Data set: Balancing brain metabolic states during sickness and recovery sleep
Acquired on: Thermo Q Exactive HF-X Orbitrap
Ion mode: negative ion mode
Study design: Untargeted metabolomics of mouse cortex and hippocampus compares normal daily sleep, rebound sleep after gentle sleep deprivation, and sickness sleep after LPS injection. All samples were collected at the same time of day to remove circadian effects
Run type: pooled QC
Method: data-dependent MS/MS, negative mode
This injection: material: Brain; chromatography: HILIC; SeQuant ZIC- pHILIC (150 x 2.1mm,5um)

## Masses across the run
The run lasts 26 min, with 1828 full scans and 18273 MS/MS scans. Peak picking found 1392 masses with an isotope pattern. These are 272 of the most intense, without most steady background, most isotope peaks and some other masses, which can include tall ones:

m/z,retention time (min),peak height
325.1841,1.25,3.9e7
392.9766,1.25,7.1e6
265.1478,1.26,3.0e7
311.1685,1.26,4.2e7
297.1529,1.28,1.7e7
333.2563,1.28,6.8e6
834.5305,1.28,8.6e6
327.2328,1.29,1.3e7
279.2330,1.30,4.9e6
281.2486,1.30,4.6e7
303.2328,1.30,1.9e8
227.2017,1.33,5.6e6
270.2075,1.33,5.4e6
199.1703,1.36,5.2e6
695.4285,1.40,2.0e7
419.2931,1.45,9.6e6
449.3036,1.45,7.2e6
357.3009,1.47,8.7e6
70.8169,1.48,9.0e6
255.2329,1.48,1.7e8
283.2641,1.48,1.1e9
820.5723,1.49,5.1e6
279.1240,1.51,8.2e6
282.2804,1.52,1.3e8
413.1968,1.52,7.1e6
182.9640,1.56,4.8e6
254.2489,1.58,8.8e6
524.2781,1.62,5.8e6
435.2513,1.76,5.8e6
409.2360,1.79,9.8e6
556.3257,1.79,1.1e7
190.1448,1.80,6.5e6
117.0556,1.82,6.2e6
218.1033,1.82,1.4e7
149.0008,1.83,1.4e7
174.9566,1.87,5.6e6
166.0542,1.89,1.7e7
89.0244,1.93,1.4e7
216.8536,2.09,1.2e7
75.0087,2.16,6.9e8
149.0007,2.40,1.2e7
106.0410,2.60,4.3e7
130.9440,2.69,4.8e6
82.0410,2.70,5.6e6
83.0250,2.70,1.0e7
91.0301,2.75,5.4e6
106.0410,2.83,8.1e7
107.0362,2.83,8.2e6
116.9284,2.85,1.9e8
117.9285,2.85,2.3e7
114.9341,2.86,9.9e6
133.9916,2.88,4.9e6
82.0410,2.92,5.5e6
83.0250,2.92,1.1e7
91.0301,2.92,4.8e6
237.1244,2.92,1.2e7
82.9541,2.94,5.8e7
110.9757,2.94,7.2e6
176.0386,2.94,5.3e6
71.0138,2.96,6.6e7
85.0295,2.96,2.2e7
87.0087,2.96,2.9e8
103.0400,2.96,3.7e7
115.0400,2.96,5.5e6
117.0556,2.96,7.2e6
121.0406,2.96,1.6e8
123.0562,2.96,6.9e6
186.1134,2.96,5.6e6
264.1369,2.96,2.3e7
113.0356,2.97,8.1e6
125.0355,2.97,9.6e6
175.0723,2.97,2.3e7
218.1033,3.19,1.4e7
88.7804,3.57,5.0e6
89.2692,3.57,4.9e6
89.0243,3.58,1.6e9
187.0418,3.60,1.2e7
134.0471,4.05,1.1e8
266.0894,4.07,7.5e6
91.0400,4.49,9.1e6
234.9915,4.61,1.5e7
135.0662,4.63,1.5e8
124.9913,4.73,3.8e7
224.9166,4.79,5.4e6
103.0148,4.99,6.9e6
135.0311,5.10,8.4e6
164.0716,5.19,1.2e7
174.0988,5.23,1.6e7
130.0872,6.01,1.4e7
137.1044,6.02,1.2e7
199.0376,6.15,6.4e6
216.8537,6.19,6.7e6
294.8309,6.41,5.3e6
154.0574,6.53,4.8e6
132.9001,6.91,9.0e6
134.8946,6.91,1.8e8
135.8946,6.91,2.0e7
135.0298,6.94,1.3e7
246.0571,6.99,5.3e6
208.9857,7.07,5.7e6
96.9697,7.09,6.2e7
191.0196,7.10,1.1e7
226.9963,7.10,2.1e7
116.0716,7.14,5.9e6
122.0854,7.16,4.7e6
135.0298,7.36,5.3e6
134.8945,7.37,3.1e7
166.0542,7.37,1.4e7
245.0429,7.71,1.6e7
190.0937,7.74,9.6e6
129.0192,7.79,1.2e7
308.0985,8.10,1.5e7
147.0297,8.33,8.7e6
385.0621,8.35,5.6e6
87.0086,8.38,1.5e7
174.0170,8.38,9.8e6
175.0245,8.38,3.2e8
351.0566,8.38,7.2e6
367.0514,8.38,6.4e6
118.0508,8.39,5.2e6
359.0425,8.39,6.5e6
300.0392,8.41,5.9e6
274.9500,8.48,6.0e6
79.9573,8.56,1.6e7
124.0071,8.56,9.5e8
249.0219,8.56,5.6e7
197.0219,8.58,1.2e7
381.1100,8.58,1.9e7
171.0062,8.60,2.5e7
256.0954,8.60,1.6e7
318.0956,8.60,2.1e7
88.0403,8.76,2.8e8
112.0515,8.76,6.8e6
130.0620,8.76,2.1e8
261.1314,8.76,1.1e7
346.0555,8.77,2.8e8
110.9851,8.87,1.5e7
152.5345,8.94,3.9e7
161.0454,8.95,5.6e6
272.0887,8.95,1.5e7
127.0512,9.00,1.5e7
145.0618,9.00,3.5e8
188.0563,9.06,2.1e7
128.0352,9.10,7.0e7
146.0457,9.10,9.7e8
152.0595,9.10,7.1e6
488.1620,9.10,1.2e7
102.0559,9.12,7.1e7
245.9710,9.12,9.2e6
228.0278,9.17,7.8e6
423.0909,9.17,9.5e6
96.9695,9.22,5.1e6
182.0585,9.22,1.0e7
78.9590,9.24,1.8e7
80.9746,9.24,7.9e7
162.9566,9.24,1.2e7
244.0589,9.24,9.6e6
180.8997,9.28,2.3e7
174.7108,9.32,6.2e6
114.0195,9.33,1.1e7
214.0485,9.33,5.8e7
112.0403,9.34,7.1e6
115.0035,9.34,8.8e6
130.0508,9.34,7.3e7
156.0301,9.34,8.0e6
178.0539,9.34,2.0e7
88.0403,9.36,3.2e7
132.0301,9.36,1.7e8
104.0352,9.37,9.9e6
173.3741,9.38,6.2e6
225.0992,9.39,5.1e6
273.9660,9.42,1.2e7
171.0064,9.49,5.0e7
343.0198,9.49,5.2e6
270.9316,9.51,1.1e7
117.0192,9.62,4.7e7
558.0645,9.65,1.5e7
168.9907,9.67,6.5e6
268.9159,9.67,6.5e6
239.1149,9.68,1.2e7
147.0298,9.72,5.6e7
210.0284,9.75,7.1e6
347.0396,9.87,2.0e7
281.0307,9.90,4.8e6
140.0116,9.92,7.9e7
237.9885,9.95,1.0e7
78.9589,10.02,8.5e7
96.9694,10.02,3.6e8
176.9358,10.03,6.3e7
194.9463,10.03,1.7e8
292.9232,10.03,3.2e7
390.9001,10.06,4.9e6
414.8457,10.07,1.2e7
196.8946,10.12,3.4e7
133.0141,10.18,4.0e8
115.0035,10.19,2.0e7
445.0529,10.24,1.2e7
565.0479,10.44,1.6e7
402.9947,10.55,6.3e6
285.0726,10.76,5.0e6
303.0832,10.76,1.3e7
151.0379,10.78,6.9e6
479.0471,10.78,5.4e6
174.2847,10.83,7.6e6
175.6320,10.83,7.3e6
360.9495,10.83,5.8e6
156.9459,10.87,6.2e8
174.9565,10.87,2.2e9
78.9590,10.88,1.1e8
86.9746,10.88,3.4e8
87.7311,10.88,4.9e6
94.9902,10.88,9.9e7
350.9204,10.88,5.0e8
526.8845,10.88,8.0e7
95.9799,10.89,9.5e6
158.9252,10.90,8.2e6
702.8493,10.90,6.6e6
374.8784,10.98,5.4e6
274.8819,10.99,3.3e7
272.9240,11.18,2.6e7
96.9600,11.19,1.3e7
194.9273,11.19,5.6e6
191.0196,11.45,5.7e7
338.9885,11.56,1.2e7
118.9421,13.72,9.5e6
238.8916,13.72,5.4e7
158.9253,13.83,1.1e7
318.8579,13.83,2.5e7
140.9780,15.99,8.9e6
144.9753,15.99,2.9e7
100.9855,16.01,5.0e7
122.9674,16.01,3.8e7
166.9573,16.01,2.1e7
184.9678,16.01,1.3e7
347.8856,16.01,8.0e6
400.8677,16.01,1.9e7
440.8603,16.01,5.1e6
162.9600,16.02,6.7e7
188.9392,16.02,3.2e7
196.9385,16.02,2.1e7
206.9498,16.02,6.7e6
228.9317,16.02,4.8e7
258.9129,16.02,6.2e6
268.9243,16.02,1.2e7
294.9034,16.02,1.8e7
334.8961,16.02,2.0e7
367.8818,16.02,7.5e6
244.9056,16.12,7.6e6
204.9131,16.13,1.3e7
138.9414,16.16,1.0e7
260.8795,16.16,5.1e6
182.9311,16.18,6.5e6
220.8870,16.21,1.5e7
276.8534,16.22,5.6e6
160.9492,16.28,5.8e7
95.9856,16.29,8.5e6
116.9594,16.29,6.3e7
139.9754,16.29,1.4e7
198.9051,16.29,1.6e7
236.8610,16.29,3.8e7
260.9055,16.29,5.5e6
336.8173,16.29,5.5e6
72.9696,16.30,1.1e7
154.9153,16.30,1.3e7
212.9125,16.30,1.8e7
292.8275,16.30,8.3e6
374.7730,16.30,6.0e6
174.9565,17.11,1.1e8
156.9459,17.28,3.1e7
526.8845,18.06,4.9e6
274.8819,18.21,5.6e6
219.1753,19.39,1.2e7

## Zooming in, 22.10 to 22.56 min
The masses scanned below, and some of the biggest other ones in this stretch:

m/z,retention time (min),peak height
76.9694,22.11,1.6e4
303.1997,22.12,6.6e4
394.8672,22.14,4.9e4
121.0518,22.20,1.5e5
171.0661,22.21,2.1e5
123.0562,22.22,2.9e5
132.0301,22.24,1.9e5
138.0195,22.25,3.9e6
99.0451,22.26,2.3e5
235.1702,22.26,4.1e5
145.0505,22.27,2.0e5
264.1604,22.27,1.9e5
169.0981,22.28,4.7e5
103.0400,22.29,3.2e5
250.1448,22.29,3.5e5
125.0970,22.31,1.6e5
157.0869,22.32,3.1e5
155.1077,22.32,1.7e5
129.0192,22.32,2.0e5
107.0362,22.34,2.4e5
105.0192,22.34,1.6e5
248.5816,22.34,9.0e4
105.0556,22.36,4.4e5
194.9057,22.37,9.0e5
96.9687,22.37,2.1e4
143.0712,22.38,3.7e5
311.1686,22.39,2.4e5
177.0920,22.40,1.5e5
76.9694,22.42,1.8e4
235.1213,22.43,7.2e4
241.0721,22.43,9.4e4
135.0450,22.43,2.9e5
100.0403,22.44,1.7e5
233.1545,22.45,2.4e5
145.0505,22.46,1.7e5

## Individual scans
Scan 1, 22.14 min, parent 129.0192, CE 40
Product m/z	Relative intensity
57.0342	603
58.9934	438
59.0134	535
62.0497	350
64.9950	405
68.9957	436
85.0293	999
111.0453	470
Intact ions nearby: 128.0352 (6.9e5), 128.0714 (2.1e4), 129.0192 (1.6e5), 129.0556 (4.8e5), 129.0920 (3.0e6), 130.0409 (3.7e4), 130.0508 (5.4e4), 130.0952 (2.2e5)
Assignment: The ion is C5H5O4-. (p = 1.00).
Peak formulas, by exact mass:
- 57.0342 C3H5O-
- 59.0134 C2H3O2-
- 85.0293 C4H5O2-

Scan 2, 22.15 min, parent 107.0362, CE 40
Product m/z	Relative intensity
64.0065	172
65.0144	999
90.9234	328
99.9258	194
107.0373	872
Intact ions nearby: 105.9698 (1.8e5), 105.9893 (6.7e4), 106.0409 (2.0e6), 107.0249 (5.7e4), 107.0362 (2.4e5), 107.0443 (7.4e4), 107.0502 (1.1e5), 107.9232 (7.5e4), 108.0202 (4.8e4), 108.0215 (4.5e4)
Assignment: C4H3N4-; most likely C4H4N4 as [M-H]-. No structure assigned. (p = 0.98).
Peak formulas, by exact mass:
- 64.0065 C3N2-•
- 65.0144 C3HN2-
- 107.0373 precursor

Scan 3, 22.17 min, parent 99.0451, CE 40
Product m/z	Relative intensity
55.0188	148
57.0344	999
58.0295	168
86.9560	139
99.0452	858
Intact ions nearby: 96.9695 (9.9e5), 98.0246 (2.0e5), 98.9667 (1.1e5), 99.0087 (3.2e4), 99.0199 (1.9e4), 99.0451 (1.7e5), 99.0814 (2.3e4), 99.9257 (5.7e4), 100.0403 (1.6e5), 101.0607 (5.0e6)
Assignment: C5H7O2-; most likely C5H8O2 as [M-H]-. No structure assigned. (p = 0.93).
Peak formulas, by exact mass:
- 55.0188 C3H3O-
- 57.0344 C3H5O-
- 99.0452 precursor

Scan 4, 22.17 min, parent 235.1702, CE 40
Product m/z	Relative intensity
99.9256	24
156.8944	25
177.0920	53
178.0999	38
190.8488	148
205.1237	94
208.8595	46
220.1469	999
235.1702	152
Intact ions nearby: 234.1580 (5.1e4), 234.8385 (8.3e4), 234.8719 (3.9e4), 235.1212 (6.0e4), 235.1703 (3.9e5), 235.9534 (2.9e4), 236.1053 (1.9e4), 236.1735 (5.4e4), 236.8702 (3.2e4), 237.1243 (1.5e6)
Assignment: C15H23O2-; most likely C15H24O2 as [M-H]-. No structure assigned. (p = 1.00). Likely class: Phenols.
Peak formulas, by exact mass:
- 177.0920 C11H13O2-
- 205.1237 C13H17O2-
- 220.1469 C14H20O2-•
- 235.1702 precursor
Ranked candidates for C15H24O2 [M-H]-:
- 2,6-di-tert-butyl-4-methoxyphenol, COc1cc(C(C)(C)C)c(O)c(C(C)(C)C)c1, p=31%
- 2,5-Di-tert-butyl-4-methoxyphenol, COc1cc(C(C)(C)C)c(O)cc1C(C)(C)C, p=16%
- none of these, p=53%

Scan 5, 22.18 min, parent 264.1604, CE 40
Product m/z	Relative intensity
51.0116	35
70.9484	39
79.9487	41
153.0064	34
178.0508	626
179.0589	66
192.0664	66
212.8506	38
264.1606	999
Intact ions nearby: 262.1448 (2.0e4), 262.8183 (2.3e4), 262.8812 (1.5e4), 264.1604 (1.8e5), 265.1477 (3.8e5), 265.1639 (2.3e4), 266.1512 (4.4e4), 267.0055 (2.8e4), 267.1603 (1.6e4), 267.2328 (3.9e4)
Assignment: C15H22NO3-; most likely C15H23NO3 as [M-H]-. No structure assigned. (p = 0.97).
Peak formulas, by exact mass:
- 178.0508 C9H8NO3-
- 179.0589 C9H9NO3-•
- 192.0664 C10H10NO3-
- 264.1606 precursor

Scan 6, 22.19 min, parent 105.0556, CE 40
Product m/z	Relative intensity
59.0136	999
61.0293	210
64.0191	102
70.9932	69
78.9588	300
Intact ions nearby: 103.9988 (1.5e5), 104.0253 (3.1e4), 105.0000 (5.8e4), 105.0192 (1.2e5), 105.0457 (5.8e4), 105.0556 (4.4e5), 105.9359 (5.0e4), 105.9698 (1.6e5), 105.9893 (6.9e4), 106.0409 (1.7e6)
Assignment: Tentatively Diethylene glycol, OCCOCCO or a related isomer (C4H10O3, [M-H]-). (p = 0.51).
Peak formulas, by exact mass:
- 59.0136 C2H3O2-
- 61.0293 C2H5O2-
Ranked candidates for C4H10O3 [M-H]-:
- Diethylene glycol, OCCOCCO, p=46%
- none of these, p=54%

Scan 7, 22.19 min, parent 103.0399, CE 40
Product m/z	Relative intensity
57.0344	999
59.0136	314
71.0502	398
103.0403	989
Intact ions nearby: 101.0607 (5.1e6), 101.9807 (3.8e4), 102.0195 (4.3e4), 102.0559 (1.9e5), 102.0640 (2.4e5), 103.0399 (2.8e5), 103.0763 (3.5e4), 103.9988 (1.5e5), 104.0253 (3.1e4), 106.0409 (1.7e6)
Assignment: The ion is C4H7O3-. (p = 1.00).
Peak formulas, by exact mass:
- 57.0344 C3H5O-
- 59.0136 C2H3O2-
- 103.0403 precursor

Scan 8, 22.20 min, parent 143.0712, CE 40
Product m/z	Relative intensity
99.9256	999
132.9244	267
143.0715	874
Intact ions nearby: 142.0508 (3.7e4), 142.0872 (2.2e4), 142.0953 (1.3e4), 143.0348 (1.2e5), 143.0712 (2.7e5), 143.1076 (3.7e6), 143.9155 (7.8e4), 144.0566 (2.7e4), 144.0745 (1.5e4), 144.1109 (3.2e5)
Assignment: The ion is C7H11O3-. A better scan would help confirm this. The spectrum may be mixed.

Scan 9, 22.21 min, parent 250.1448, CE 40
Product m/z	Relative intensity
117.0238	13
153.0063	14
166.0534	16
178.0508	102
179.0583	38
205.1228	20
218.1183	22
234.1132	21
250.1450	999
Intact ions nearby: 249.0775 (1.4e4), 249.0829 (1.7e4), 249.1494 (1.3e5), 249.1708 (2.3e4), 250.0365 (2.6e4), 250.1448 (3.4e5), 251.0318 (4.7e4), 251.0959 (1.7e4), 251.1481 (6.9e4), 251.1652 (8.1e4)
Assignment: C14H20NO3-; most likely C14H21NO3 as [M-H]-. No structure assigned. (p = 0.88).
Peak formulas, by exact mass:
- 178.0508 C9H8NO3-
- 179.0583 C9H9NO3-•
- 205.1228 C13H17O2-
- 218.1183 C13H16NO2-
- 234.1132 C13H16NO3-
- 250.1450 precursor

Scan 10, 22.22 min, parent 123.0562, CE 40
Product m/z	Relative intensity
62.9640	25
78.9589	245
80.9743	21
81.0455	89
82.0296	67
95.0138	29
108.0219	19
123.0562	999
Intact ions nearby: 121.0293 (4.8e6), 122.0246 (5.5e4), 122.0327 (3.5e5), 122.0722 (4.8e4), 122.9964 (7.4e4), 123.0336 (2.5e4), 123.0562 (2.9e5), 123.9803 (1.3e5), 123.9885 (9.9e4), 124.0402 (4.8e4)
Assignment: C6H7N2O-; most likely C6H8N2O as [M-H]-. No structure assigned.

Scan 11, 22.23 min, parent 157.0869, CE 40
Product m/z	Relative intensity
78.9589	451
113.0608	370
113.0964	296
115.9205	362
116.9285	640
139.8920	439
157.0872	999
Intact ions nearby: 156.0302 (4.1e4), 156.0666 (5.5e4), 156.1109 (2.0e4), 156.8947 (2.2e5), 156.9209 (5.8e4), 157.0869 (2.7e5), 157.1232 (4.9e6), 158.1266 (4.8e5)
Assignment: C8H13O3-; most likely C8H14O3 as [M-H]-. No structure assigned. The spectrum may be mixed.

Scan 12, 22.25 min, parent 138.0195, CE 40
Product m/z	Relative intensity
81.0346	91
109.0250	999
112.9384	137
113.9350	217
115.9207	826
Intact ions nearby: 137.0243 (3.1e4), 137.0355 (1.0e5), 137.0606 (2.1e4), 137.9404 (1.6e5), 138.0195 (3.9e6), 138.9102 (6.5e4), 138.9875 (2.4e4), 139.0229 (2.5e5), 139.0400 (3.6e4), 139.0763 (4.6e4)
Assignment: C6H4NO3-; most likely C6H5NO3 as [M-H]-. No structure assigned. Much of the strong signal is not assigned to this ion.

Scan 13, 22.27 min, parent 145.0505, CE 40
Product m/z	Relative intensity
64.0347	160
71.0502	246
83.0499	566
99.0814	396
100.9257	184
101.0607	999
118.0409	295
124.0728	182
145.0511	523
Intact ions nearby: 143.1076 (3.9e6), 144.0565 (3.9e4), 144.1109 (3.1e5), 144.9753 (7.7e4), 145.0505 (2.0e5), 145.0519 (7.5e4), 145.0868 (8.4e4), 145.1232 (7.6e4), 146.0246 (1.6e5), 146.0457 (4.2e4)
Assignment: The ion is C6H9O4-. (p = 1.00). Likely class: Fatty Acyls.
Peak formulas, by exact mass:
- 71.0502 C4H7O-
- 83.0499 C5H7O-
- 101.0607 C5H9O2-
- 145.0511 precursor

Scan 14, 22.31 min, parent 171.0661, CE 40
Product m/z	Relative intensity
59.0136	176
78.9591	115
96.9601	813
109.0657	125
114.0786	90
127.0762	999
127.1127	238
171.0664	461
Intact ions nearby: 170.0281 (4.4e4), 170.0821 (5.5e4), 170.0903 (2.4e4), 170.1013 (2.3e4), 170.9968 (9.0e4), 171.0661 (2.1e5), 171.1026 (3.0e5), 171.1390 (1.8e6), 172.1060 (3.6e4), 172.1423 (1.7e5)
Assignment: The ion is C8H11O4-. (p = 0.96).
Peak formulas, by exact mass:
- 59.0136 C2H3O2-
- 109.0657 C7H9O-
- 127.0762 C7H11O2-
- 171.0664 precursor

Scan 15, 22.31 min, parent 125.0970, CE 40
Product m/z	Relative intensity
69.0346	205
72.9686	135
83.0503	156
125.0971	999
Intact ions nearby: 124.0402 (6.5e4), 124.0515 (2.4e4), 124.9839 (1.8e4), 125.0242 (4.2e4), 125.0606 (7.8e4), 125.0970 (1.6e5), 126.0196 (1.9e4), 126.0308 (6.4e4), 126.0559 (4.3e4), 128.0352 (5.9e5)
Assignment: C8H13O-; most likely C8H14O as [M-H]-. No structure assigned. (p = 0.89).
Peak formulas, by exact mass:
- 69.0346 C4H5O-
- 83.0503 C5H7O-
- 125.0971 precursor

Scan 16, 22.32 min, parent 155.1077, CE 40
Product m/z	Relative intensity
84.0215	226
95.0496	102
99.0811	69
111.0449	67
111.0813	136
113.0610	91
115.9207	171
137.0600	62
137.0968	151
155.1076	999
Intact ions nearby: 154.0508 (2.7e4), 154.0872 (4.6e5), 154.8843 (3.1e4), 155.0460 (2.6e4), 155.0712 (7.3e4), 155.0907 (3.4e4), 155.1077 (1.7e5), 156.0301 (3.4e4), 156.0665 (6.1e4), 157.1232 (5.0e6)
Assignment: Tentatively 4-Hydroxynonenal, CCCCCC(O)C=CC=O or a related isomer (C9H16O2, [M-H]-). (p = 0.50) Likely class: Fatty Acyls. The spectrum may be mixed.
Peak formulas, by exact mass:
- 95.0496 C6H7O-
- 99.0811 C6H11O-
- 111.0449 C6H7O2-
- 111.0813 C7H11O-
- 113.0610 C6H9O2-
- 137.0968 C9H13O-
- 155.1076 precursor
Ranked candidates for C9H16O2 [M-H]-:
- 4-Hydroxynonenal, CCCCCC(O)C=CC=O, p=35%
- none of these, p=65%

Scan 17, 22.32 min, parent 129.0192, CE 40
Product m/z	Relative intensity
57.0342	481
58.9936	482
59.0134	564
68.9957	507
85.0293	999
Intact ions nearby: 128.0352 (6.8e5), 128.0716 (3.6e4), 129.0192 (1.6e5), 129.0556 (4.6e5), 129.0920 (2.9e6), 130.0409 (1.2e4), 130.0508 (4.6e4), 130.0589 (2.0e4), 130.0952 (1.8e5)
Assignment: The ion is C5H5O4-. (p = 1.00).
Peak formulas, by exact mass:
- 57.0342 C3H5O-
- 59.0134 C2H3O2-
- 85.0293 C4H5O2-

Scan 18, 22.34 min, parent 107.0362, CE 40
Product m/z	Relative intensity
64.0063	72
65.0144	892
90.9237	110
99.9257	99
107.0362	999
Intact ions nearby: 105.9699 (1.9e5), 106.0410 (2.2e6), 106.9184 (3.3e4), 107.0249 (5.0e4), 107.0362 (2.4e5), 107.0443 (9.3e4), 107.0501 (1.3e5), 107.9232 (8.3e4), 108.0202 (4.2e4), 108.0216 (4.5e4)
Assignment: C4H3N4-; most likely C4H4N4 as [M-H]-. No structure assigned. (p = 0.98).
Peak formulas, by exact mass:
- 65.0144 C3HN2-
- 107.0362 precursor

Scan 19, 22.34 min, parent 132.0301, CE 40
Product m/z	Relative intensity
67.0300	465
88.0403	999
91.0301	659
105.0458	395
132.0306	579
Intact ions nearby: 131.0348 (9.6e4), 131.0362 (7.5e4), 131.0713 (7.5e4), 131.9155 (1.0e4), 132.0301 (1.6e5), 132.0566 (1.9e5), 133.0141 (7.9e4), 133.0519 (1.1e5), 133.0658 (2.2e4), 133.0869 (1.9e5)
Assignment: The ion is C4H6NO4-. The spectrum may be mixed.

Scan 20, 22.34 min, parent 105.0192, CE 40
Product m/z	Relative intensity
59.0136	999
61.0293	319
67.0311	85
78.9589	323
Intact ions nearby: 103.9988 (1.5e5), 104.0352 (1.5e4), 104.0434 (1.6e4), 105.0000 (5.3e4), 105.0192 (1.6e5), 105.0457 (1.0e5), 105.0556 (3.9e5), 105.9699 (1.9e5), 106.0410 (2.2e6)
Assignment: The ion is C3H5O4-. (p = 1.00).
Peak formulas, by exact mass:
- 59.0136 C2H3O2-
- 61.0293 C2H5O2-

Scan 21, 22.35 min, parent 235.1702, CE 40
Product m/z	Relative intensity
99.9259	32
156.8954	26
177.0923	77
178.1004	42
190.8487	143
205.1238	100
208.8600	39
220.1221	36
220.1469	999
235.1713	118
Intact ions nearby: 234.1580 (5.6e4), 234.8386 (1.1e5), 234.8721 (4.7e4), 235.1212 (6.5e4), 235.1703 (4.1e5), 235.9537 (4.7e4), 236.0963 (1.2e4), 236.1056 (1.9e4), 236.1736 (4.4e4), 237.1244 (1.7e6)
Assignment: C15H23O2-; most likely C15H24O2 as [M-H]-. No structure assigned. (p = 0.99). Likely class: Phenols.
Peak formulas, by exact mass:
- 177.0923 C11H13O2-
- 205.1238 C13H17O2-
- 220.1469 C14H20O2-•
- 235.1713 precursor
Ranked candidates for C15H24O2 [M-H]-:
- 2,6-di-tert-butyl-4-methoxyphenol, COc1cc(C(C)(C)C)c(O)c(C(C)(C)C)c1, p=31%
- 2,5-Di-tert-butyl-4-methoxyphenol, COc1cc(C(C)(C)C)c(O)cc1C(C)(C)C, p=16%
- none of these, p=53%

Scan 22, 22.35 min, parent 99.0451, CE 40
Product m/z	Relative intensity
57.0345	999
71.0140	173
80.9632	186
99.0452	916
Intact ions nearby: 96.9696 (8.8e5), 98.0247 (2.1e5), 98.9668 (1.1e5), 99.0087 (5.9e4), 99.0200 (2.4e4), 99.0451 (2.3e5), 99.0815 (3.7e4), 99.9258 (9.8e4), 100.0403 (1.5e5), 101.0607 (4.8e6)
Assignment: C5H7O2-; most likely C5H8O2 as [M-H]-. No structure assigned. (p = 0.98). Likely class: Organooxygen compounds.
Peak formulas, by exact mass:
- 57.0345 C3H5O-
- 71.0140 C3H3O2-
- 99.0452 precursor

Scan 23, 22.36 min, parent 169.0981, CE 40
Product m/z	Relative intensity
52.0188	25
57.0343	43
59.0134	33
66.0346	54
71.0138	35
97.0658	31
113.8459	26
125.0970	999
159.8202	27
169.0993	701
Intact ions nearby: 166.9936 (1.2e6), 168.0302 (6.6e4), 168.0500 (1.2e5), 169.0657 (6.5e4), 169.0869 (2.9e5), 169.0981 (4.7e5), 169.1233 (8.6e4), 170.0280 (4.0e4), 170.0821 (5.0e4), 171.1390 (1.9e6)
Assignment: The ion is C8H13N2O2-. The spectrum may be mixed.

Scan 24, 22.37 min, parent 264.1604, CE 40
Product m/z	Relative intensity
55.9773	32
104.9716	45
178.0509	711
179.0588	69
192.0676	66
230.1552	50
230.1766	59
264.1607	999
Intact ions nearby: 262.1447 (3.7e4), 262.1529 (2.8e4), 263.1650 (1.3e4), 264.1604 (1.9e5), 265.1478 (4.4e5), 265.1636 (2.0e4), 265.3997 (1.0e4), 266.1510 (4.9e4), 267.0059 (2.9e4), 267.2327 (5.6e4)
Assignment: C15H22NO3-; most likely C15H23NO3 as [M-H]-. No structure assigned. (p = 0.97).
Peak formulas, by exact mass:
- 178.0509 C9H8NO3-
- 264.1607 precursor

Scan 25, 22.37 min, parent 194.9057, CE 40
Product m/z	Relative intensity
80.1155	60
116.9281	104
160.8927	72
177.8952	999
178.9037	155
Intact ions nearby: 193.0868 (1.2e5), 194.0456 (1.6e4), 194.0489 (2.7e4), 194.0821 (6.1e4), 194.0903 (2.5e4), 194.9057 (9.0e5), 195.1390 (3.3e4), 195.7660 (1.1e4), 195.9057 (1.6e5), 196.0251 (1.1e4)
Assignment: Likely inorganic or metal-containing ion. (p = 0.80)

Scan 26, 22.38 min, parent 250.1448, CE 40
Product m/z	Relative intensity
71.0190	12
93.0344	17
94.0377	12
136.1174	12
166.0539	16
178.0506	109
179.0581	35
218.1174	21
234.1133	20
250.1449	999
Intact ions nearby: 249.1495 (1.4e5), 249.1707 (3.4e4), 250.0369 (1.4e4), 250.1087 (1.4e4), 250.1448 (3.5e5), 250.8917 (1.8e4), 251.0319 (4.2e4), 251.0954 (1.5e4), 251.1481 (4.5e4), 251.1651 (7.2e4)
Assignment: C14H20NO3-; most likely C14H21NO3 as [M-H]-. No structure assigned. (p = 0.87).
Peak formulas, by exact mass:
- 93.0344 C6H5O-
- 178.0506 C9H8NO3-
- 179.0581 C9H9NO3-•
- 234.1133 C13H16NO3-
- 250.1449 precursor

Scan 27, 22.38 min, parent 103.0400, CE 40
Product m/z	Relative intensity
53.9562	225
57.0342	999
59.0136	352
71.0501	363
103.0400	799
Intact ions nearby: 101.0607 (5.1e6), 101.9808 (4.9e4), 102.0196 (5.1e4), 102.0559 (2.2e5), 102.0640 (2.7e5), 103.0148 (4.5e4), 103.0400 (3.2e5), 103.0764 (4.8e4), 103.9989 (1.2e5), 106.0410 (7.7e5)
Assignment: The ion is C4H7O3-. (p = 1.00).
Peak formulas, by exact mass:
- 57.0342 C3H5O-
- 59.0136 C2H3O2-
- 103.0400 precursor

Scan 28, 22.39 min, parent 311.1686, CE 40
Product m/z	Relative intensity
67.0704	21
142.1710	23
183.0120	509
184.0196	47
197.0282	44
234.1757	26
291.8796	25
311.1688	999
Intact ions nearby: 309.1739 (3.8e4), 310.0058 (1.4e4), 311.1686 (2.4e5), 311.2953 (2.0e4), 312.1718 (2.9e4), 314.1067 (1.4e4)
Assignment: The ion is C17H27O3S-. (p = 1.00). Likely class: Benzene and substituted derivatives.
Peak formulas, by exact mass:
- 183.0120 C8H7O3S-
- 197.0282 C9H9O3S-
- 311.1688 precursor

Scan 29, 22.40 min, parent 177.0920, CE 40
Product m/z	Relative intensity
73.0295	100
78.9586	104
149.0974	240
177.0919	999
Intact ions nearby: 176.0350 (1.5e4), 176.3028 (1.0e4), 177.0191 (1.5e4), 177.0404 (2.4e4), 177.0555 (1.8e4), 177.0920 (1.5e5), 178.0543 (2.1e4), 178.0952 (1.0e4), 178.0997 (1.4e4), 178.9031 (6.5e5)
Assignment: C11H13O2-; most likely C11H14O2 as [M-H]-. No structure assigned. (p = 0.98).
Peak formulas, by exact mass:
- 73.0295 C3H5O2-
- 149.0974 C10H13O-
- 177.0919 precursor
Ranked candidates for C11H14O2 [M-H]-:
- 4-tert-Butylbenzoic acid, CC(C)(C)c1ccc(C(=O)O)cc1, p=14%
- 3-tert-Butyl-2-hydroxybenzaldehyde, CC(C)(C)c1cccc(C=O)c1O, p=4%
- 5-tert-butyl-2-hydroxybenzaldehyde, CC(C)(C)c1ccc(O)c(C=O)c1, p=4%
- none of these, p=78%

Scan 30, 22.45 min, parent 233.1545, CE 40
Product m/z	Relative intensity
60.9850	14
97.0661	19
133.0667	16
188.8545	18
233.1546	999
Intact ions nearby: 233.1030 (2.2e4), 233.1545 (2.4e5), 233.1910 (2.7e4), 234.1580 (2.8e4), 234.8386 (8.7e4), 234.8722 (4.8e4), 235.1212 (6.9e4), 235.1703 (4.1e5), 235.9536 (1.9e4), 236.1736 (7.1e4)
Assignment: The ion is C15H21O2-. (p = 0.97).
Peak formulas, by exact mass:
- 97.0661 C6H9O-
- 133.0667 C9H9O-
- 233.1546 precursor

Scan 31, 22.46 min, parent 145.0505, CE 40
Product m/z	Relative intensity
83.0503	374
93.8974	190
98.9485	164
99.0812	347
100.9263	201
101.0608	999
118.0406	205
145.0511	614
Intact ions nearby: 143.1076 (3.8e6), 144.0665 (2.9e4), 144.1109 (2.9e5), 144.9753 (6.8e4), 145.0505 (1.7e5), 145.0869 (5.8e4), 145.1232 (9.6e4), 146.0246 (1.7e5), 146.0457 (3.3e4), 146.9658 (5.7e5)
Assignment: The ion is C6H9O4-. (p = 1.00). Likely class: Fatty Acyls.
Peak formulas, by exact mass:
- 83.0503 C5H7O-
- 101.0608 C5H9O2-
- 145.0511 precursor

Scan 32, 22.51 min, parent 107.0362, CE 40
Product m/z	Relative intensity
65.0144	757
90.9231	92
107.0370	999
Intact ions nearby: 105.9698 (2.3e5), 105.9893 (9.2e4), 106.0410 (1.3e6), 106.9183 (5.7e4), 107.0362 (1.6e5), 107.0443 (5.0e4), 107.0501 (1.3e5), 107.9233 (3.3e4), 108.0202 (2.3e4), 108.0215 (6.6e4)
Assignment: C4H3N4-; most likely C4H4N4 as [M-H]-. No structure assigned. (p = 0.98).
Peak formulas, by exact mass:
- 65.0144 C3HN2-
- 107.0370 precursor

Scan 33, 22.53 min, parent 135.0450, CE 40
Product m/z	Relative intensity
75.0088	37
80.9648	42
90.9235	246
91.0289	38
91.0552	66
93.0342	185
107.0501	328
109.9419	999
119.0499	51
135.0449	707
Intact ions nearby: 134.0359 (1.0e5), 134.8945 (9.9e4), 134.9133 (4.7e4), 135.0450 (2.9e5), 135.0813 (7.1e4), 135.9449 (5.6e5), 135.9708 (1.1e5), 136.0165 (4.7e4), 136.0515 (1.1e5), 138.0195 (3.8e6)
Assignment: C8H7O2-; most likely C8H8O2 as [M-H]-. No structure assigned. The spectrum may be mixed.

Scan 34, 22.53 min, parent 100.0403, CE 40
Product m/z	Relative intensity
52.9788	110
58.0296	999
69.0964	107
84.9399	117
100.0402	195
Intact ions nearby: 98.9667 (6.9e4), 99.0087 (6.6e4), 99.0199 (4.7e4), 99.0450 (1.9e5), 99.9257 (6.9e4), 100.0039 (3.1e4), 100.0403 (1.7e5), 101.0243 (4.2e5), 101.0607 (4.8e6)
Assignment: C4H6NO2-; most likely C4H7NO2 as [M-H]-. No structure assigned. (p = 0.89).
Peak formulas, by exact mass:
- 58.0296 C2H4NO-
- 100.0402 precursor
Ranked candidates for C4H7NO2 [M-H]-:
- Diacetamide, CC(=O)NC(C)=O, p=35%
- none of these, p=65%

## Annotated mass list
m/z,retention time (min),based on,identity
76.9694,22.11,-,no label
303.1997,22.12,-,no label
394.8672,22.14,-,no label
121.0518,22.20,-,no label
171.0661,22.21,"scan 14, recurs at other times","C8H11O4- (perhaps background, or a peak's tail)"
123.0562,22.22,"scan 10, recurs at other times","probably C6H8N2O [M-H]- (perhaps background, or a peak's tail)"
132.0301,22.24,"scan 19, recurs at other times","probably C4H6NO4- (the spectrum may be mixed) (perhaps background, or a peak's tail)"
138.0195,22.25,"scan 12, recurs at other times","probably C6H5NO3 [M-H]- (the spectrum may be mixed) (perhaps background, or a peak's tail)"
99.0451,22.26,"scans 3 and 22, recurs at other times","probably C5H8O2 [M-H]- (perhaps background, or a peak's tail)"
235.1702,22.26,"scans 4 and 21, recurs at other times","probably C15H24O2 [M-H]- (perhaps background, or a peak's tail)"
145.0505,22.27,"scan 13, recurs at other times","C6H9O4- (perhaps background, or a peak's tail)"
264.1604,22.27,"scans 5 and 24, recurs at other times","probably C15H23NO3 [M-H]- (perhaps background, or a peak's tail)"
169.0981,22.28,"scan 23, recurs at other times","probably C8H13N2O2- (the spectrum may be mixed) (perhaps background, or a peak's tail)"
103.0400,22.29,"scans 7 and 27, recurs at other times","C4H7O3- (perhaps background, or a peak's tail)"
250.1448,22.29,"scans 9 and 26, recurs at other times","probably C14H21NO3 [M-H]- (perhaps background, or a peak's tail)"
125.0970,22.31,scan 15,probably C8H14O [M-H]-
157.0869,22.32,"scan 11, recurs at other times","probably C8H14O3 [M-H]- (the spectrum may be mixed) (perhaps background, or a peak's tail)"
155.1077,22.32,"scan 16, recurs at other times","tentatively 4-Hydroxynonenal or an isomer, C9H16O2 [M-H]- (the spectrum may be mixed) (perhaps background, or a peak's tail)"
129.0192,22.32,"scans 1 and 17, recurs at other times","C5H5O4- (perhaps background, or a peak's tail)"
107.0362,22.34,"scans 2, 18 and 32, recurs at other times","probably C4H4N4 [M-H]- (perhaps background, or a peak's tail)"
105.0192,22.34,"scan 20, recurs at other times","C3H5O4- (perhaps background, or a peak's tail)"
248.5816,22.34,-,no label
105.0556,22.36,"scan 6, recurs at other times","tentatively Diethylene glycol or an isomer, C4H10O3 [M-H]-, usually a lab contaminant (perhaps background, or a peak's tail)"
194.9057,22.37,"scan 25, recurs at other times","probably an inorganic or metal-containing ion (perhaps background, or a peak's tail)"
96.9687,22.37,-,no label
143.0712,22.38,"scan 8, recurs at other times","probably C7H11O3- (the spectrum may be mixed) (perhaps background, or a peak's tail)"
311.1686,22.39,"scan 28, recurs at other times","C17H27O3S- (perhaps background, or a peak's tail)"
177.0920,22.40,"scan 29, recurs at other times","probably C11H14O2 [M-H]- (perhaps background, or a peak's tail)"
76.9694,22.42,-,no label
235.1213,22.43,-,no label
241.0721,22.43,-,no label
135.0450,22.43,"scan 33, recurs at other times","probably C8H8O2 [M-H]- (the spectrum may be mixed) (perhaps background, or a peak's tail)"
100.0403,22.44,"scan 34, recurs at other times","probably C4H7NO2 [M-H]- (perhaps background, or a peak's tail)"
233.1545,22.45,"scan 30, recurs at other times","C15H21O2- (perhaps background, or a peak's tail)"
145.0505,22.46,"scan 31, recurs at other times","C6H9O4- (perhaps background, or a peak's tail)"